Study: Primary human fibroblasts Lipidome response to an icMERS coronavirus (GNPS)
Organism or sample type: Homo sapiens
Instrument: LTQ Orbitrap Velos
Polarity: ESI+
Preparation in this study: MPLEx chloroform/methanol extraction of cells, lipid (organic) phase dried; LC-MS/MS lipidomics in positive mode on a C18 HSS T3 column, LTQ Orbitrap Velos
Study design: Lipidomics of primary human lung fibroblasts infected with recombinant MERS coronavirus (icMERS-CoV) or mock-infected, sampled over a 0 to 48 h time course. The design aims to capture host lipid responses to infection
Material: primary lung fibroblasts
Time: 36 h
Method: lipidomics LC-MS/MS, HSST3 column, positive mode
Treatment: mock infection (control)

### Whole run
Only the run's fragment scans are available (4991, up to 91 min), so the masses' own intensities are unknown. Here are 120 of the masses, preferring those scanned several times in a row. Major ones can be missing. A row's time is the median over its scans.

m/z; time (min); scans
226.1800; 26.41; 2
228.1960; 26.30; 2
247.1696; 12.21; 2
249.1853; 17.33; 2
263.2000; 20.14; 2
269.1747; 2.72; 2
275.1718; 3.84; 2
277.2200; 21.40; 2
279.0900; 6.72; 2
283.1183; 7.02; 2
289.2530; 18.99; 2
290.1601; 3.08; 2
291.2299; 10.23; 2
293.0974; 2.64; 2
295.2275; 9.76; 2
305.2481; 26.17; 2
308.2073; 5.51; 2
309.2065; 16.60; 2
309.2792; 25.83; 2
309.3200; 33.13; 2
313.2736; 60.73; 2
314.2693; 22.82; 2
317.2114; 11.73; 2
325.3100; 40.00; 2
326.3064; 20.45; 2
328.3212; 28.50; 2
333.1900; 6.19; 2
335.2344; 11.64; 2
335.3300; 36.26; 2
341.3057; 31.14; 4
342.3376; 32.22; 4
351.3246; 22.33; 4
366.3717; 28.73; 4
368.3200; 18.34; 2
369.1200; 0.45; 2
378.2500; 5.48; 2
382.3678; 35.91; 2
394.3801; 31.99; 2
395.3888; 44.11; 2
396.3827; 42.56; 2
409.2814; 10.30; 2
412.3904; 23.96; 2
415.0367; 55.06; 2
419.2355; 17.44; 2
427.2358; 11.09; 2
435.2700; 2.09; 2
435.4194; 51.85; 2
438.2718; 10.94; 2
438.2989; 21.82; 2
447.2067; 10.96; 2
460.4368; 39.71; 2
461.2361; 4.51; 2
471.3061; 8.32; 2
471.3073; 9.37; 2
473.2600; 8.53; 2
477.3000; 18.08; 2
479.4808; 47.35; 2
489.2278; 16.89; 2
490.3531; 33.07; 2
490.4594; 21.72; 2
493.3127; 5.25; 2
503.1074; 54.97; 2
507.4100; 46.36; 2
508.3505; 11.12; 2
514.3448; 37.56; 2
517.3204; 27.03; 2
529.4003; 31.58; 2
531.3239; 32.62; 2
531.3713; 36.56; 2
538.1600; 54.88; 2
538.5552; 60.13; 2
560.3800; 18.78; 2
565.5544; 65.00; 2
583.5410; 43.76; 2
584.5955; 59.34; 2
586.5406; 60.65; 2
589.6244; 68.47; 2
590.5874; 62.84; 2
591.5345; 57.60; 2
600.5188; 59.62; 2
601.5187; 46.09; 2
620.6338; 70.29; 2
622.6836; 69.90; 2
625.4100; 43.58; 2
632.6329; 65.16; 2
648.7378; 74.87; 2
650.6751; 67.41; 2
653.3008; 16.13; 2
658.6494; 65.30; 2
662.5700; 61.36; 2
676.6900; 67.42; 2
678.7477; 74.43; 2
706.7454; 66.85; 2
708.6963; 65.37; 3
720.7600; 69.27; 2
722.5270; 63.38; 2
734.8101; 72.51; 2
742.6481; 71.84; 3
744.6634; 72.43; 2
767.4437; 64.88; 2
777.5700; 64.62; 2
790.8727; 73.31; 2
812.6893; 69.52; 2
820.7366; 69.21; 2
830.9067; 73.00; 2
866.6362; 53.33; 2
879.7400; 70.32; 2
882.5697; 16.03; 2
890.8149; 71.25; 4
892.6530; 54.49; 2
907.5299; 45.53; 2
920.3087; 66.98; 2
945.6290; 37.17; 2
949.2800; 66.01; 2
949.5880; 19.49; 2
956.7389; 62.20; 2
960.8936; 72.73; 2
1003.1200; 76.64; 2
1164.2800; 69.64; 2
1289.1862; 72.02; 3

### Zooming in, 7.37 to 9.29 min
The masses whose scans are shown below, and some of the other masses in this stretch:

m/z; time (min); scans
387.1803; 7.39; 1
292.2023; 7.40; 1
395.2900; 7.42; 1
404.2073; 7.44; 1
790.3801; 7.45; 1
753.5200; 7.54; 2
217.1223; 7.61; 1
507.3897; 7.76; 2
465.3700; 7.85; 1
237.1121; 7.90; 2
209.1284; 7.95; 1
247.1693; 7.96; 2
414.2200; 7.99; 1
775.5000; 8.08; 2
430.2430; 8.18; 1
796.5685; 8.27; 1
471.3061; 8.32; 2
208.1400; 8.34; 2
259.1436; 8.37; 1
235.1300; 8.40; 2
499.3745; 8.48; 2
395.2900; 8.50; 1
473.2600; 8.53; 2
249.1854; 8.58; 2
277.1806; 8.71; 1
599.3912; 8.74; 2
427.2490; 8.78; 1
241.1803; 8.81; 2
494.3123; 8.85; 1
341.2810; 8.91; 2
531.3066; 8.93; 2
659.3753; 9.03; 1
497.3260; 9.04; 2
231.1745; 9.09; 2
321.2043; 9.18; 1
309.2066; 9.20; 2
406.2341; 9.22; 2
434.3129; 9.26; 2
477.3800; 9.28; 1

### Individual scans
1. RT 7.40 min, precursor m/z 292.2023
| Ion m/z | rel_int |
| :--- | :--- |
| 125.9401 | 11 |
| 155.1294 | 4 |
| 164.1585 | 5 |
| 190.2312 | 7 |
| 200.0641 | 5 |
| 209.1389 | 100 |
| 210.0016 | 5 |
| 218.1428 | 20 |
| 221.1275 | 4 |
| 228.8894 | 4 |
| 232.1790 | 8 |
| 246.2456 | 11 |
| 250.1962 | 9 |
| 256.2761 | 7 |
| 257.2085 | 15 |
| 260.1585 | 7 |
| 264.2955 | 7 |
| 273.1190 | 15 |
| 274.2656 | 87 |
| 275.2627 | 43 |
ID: Ion formula probably C16H26N3O2+. A better scan would help confirm this.

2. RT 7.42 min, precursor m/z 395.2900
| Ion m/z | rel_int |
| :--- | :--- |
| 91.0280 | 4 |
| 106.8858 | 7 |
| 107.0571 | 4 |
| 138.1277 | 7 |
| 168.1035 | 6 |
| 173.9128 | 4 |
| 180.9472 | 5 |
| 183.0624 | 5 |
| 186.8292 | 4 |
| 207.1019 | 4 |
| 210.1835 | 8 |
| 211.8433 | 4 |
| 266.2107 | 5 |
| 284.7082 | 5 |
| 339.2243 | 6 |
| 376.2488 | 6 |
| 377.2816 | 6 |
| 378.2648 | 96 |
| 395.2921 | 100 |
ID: Ion formula probably C23H35N6+. A better scan would help confirm this. Confidence 0.74.
Annotated peaks: 395.2921 C23H35N6+ precursor; 378.2648 C23H32N5+ (NH3 lost); 138.1277 C9H16N+

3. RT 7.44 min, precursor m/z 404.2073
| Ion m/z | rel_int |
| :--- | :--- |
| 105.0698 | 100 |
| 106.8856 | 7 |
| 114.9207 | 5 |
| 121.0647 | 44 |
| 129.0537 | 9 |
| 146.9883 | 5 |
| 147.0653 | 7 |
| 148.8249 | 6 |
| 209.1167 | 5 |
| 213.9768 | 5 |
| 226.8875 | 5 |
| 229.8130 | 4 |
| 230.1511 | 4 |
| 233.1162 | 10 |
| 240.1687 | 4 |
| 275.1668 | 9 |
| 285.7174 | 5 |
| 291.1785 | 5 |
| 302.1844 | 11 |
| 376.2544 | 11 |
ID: C22H30NO6+; most likely C22H26O6 as [M+NH4]+. No structure assigned. Confidence 0.86.
Candidates for C22H26O6 [M+NH4]+, with the chance of each: Cc1ccc(C2OC3COC(c4ccc(C)cc4)OC3C(C(O)CO)O2)cc1: 0.33; Cc1ccccc1C1OC2COC(c3ccccc3C)OC2C(C(O)CO)O1: 0.08; Cc1ccc(C2OCC(C(O)C(O)C3COC(c4ccc(C)cc4)O3)O2)cc1: 0.08; Cc1ccc(C2OCC(C3OC(c4ccc(C)cc4)OC3C(O)CO)O2)cc1: 0.05; not listed: 0.46
Annotated peaks: 233.1162 C14H17O3+; 209.1167 C12H17O3+; 147.0653 C6H11O4+; 129.0537 C6H9O3+; 121.0647 C8H9O+; 105.0698 C8H9+

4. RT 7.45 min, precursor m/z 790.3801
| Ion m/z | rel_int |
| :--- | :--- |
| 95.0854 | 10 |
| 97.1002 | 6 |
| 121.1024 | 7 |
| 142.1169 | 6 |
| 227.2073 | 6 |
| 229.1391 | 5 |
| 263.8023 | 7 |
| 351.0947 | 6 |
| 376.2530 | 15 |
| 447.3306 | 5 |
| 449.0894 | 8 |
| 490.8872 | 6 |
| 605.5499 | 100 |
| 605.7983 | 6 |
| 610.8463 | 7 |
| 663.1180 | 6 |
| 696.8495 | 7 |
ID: Ion formula probably C44H56NO12+. Another ion of the same compound would help confirm this. Much of the strong signal is not assigned to this ion.

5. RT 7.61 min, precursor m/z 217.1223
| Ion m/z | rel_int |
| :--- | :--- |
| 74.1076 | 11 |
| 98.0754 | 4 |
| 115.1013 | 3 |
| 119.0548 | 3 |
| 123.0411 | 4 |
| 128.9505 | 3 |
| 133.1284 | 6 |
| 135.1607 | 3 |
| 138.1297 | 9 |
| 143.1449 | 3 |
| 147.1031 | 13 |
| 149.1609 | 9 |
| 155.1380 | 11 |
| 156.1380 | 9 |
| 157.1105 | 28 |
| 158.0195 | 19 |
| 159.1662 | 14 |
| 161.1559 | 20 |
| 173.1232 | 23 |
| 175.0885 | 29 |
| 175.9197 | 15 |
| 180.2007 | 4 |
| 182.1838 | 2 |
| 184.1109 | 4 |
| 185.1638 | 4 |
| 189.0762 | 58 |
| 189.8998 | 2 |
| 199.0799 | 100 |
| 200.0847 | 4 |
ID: Ion formula C14H17O2+; adduct and structure open. A better scan would help confirm this. Much of the strong signal is not assigned to this ion.

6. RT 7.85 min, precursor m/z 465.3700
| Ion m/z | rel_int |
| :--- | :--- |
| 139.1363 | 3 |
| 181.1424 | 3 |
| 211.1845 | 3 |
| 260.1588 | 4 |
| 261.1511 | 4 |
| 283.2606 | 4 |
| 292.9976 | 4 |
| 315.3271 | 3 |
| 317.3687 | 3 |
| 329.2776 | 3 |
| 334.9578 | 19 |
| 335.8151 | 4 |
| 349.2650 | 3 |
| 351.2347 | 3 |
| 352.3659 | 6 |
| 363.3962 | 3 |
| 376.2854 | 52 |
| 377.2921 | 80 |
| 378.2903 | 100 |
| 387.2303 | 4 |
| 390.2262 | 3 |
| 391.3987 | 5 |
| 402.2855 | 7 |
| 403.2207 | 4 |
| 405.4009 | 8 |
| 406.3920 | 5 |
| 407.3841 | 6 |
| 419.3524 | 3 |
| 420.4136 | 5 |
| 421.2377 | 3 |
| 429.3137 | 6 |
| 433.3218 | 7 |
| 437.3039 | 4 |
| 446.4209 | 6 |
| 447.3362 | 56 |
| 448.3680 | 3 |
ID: Formula candidates: C27H49N2O4+ 0.09.

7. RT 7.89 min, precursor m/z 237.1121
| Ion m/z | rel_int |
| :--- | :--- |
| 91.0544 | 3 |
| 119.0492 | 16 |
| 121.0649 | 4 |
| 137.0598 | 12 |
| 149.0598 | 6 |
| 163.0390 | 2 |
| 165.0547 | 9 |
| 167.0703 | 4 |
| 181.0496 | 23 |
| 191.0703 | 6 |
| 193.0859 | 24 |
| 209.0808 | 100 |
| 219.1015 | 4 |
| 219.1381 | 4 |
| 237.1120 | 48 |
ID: C13H17O4+; most likely C13H16O4 as [M+H]+. No structure assigned. Confidence 0.76.
Annotated peaks: 237.1120 C13H17O4+ precursor; 219.1015 C13H15O3+ (H2O lost); 209.0808 C11H13O4+ (C2H4 lost); 193.0859 C11H13O3+ (C2H4O lost); 191.0703 C11H11O3+ (C2H6O lost); 181.0496 C9H9O4+ (C4H8 lost); 165.0547 C9H9O3+ (C4H8O lost); 149.0598 C9H9O2+ (C4H8O2 lost); 137.0598 C8H9O2+; 121.0649 C8H9O+; 119.0492 C8H7O+

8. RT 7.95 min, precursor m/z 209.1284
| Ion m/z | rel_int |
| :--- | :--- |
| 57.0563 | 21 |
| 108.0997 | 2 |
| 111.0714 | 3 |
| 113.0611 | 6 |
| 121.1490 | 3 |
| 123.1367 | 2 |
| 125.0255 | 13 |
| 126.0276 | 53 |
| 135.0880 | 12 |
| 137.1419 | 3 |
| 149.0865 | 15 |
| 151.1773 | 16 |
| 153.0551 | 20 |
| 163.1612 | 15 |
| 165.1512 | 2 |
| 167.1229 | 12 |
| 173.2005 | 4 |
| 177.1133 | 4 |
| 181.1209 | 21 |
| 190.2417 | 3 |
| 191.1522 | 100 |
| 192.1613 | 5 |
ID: Ion formula probably C11H17N2O2+. Much of the strong signal is not assigned to this ion.

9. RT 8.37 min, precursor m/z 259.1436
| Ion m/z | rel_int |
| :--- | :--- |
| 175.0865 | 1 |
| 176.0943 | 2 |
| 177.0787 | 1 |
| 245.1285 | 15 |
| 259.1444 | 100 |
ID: Ion formula C15H19N2O2+; adduct and structure open. Confidence 0.99.
Annotated peaks: 259.1444 C15H19N2O2+ precursor; 245.1285 C14H17N2O2+ (CH2 lost); 176.0943 C10H12N2O+•

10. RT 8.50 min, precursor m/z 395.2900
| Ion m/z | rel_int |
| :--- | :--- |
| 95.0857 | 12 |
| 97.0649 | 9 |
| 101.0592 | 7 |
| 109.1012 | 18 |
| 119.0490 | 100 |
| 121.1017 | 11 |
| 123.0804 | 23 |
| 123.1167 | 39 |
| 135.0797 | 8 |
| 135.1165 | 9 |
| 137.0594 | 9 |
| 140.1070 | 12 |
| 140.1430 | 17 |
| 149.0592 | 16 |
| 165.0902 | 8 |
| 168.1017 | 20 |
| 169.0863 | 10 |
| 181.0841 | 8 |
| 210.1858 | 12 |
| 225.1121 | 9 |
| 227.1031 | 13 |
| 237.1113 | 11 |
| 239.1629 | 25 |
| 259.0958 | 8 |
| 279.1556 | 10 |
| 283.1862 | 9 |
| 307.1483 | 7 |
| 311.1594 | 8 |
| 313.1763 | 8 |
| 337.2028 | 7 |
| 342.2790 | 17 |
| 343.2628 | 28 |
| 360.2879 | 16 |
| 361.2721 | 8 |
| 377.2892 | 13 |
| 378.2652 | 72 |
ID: Ion formula probably C22H39N2O4+. Confidence 0.66.
Annotated peaks: 378.2652 C22H36NO4+ (NH3 lost); 239.1629 C14H23O3+; 237.1113 C13H17O4+; 227.1031 C10H15N2O4+; 225.1121 C12H17O4+; 210.1858 C13H24NO+; 169.0863 C9H13O3+; 168.1017 C9H14NO2+; 165.0902 C10H13O2+; 149.0592 C9H9O2+; 140.1430 C9H18N+; 140.1070 C8H14NO+; 137.0594 C8H9O2+; 135.1165 C10H15+; 135.0797 C9H11O+; 123.1167 C9H15+; 123.0804 C8H11O+; 121.1017 C9H13+; 119.0490 C8H7O+; 109.1012 C8H13+; 101.0592 C5H9O2+; 97.0649 C6H9O+; 95.0857 C7H11+

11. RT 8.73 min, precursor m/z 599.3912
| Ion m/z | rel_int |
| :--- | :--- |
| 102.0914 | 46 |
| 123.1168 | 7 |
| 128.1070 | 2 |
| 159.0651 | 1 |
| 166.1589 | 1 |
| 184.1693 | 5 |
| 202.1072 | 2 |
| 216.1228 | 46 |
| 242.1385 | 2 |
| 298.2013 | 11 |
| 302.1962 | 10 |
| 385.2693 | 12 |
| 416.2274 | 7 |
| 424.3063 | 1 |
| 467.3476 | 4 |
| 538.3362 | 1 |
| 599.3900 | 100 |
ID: Formula candidates: C31H55N2O9+ 0.11. Low-mass fragments fit 123.1168 C9H15+.

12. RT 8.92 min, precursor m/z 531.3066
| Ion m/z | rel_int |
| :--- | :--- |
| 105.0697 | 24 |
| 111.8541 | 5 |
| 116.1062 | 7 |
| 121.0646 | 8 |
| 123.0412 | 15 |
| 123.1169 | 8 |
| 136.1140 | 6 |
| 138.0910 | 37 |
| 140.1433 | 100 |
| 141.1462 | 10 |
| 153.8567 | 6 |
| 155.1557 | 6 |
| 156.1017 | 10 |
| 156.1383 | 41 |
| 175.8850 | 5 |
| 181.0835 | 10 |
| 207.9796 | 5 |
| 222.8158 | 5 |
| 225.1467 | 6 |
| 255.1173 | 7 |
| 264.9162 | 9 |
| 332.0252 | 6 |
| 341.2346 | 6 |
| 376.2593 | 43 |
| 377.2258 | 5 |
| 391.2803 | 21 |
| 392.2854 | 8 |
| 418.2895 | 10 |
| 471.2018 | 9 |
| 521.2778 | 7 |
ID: Formula candidates: C29H43N2O7+ 0.10. Low-mass fragments fit 140.1433 C9H18N+, 123.1169 C9H15+, 105.0697 C8H9+.

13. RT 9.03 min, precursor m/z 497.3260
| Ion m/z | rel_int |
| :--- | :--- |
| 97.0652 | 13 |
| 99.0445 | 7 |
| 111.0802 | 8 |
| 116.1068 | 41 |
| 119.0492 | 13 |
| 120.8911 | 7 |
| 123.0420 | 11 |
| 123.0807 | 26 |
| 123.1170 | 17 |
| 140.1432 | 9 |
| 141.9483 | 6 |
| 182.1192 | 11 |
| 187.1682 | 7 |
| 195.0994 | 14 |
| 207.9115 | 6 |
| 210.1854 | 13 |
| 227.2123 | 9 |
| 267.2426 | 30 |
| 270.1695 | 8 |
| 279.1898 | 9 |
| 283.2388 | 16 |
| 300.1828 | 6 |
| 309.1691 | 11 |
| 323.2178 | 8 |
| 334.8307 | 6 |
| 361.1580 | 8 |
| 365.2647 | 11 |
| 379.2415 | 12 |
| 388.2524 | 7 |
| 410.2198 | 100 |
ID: Low-mass fragments fit 140.1432 C9H18N+, 123.1170 C9H15+, 99.0445 C5H7O2+, 97.0652 C6H9O+.

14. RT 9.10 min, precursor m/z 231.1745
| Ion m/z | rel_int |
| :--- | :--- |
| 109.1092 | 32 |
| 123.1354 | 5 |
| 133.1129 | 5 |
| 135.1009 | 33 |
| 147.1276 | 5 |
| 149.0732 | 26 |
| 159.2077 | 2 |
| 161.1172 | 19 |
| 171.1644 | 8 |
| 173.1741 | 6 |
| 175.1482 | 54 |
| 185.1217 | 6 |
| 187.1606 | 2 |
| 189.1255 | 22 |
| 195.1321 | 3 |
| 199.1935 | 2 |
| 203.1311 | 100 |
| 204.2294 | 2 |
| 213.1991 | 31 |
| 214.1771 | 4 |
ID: Ion formula C16H23O+; adduct and structure open. A better scan would help confirm this. Much of the strong signal is not assigned to this ion.

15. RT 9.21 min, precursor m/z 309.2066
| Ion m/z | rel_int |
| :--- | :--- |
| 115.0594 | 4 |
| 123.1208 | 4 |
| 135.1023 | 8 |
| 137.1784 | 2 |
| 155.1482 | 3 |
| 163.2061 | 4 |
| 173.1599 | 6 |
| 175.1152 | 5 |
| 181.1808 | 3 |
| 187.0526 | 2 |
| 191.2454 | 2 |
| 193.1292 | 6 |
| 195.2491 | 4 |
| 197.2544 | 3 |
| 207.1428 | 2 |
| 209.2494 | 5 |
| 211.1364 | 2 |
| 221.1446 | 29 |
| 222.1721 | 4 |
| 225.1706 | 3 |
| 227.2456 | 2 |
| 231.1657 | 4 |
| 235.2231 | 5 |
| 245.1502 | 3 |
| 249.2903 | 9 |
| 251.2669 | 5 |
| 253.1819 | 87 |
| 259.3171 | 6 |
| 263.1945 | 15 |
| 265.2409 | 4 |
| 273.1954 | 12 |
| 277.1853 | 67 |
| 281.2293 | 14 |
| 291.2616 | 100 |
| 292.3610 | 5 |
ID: Ion formula C18H29O4+; adduct and structure open. A better scan would help confirm this. Much of the strong signal is not assigned to this ion.

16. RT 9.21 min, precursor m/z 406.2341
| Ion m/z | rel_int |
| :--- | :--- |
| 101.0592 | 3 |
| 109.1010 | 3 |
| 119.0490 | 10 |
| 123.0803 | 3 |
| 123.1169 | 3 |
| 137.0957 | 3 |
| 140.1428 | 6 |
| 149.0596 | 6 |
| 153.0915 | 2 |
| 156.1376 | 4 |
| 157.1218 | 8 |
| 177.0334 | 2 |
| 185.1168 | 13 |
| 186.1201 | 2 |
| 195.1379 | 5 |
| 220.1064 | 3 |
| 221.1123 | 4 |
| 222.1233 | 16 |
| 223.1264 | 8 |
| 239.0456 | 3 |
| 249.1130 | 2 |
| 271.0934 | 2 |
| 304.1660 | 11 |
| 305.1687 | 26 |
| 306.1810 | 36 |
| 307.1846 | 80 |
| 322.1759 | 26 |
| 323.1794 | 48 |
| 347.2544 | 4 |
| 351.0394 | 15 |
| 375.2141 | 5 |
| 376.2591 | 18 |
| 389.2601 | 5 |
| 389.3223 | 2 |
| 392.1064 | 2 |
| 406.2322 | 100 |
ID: Ion formula probably C21H32N3O5+. A better scan would help confirm this.

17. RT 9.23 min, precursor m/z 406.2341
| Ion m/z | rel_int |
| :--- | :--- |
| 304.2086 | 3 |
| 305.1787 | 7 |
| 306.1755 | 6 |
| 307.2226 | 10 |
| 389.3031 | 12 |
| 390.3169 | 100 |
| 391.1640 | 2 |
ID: Ion formula probably C21H32N3O5+. A better scan would help confirm this. Much of the strong signal is not assigned to this ion.

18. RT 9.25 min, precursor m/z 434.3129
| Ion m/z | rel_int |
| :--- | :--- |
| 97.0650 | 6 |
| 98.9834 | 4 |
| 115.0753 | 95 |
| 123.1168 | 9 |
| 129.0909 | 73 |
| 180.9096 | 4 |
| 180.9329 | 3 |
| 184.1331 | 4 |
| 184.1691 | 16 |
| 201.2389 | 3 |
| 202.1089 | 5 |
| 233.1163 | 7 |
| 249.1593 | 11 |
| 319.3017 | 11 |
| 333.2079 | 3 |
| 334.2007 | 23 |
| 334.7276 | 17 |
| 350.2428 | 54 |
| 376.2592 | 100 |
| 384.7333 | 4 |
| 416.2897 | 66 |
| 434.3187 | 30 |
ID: Low-mass fragments fit 123.1168 C9H15+.

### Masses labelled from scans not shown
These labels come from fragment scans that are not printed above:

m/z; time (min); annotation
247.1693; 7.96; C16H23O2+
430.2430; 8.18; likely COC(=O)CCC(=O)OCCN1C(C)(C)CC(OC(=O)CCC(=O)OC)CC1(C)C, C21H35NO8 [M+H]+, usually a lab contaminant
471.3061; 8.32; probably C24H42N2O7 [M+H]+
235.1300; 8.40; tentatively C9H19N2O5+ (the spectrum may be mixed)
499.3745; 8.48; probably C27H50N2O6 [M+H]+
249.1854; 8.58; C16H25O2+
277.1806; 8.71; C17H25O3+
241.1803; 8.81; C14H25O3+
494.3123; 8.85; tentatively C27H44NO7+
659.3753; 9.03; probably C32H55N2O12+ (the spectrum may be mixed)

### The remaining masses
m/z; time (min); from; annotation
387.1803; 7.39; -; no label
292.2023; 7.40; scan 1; tentatively C16H26N3O2+
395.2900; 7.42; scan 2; tentatively C23H35N6+
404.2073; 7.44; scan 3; probably C22H26O6 [M+NH4]+
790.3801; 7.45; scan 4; tentatively C44H56NO12+ (the spectrum may be mixed)
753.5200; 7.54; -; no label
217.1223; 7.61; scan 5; probably C14H17O2+ (the spectrum may be mixed)
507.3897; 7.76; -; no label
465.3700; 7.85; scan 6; no label
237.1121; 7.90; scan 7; probably C13H16O4 [M+H]+
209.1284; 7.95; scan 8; tentatively C11H17N2O2+ (the spectrum may be mixed)
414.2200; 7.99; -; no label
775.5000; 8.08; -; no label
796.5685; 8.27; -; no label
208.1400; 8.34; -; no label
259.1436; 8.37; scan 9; C15H19N2O2+
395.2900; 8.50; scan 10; tentatively C22H39N2O4+
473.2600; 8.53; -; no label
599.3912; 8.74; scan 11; no label
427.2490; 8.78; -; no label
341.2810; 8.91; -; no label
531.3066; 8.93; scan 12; no label
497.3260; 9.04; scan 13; no label
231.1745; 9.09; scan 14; probably C16H23O+ (the spectrum may be mixed)
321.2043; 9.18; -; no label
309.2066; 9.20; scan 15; probably C18H29O4+ (the spectrum may be mixed)
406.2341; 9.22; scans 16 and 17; tentatively C21H32N3O5+
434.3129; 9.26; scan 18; no label
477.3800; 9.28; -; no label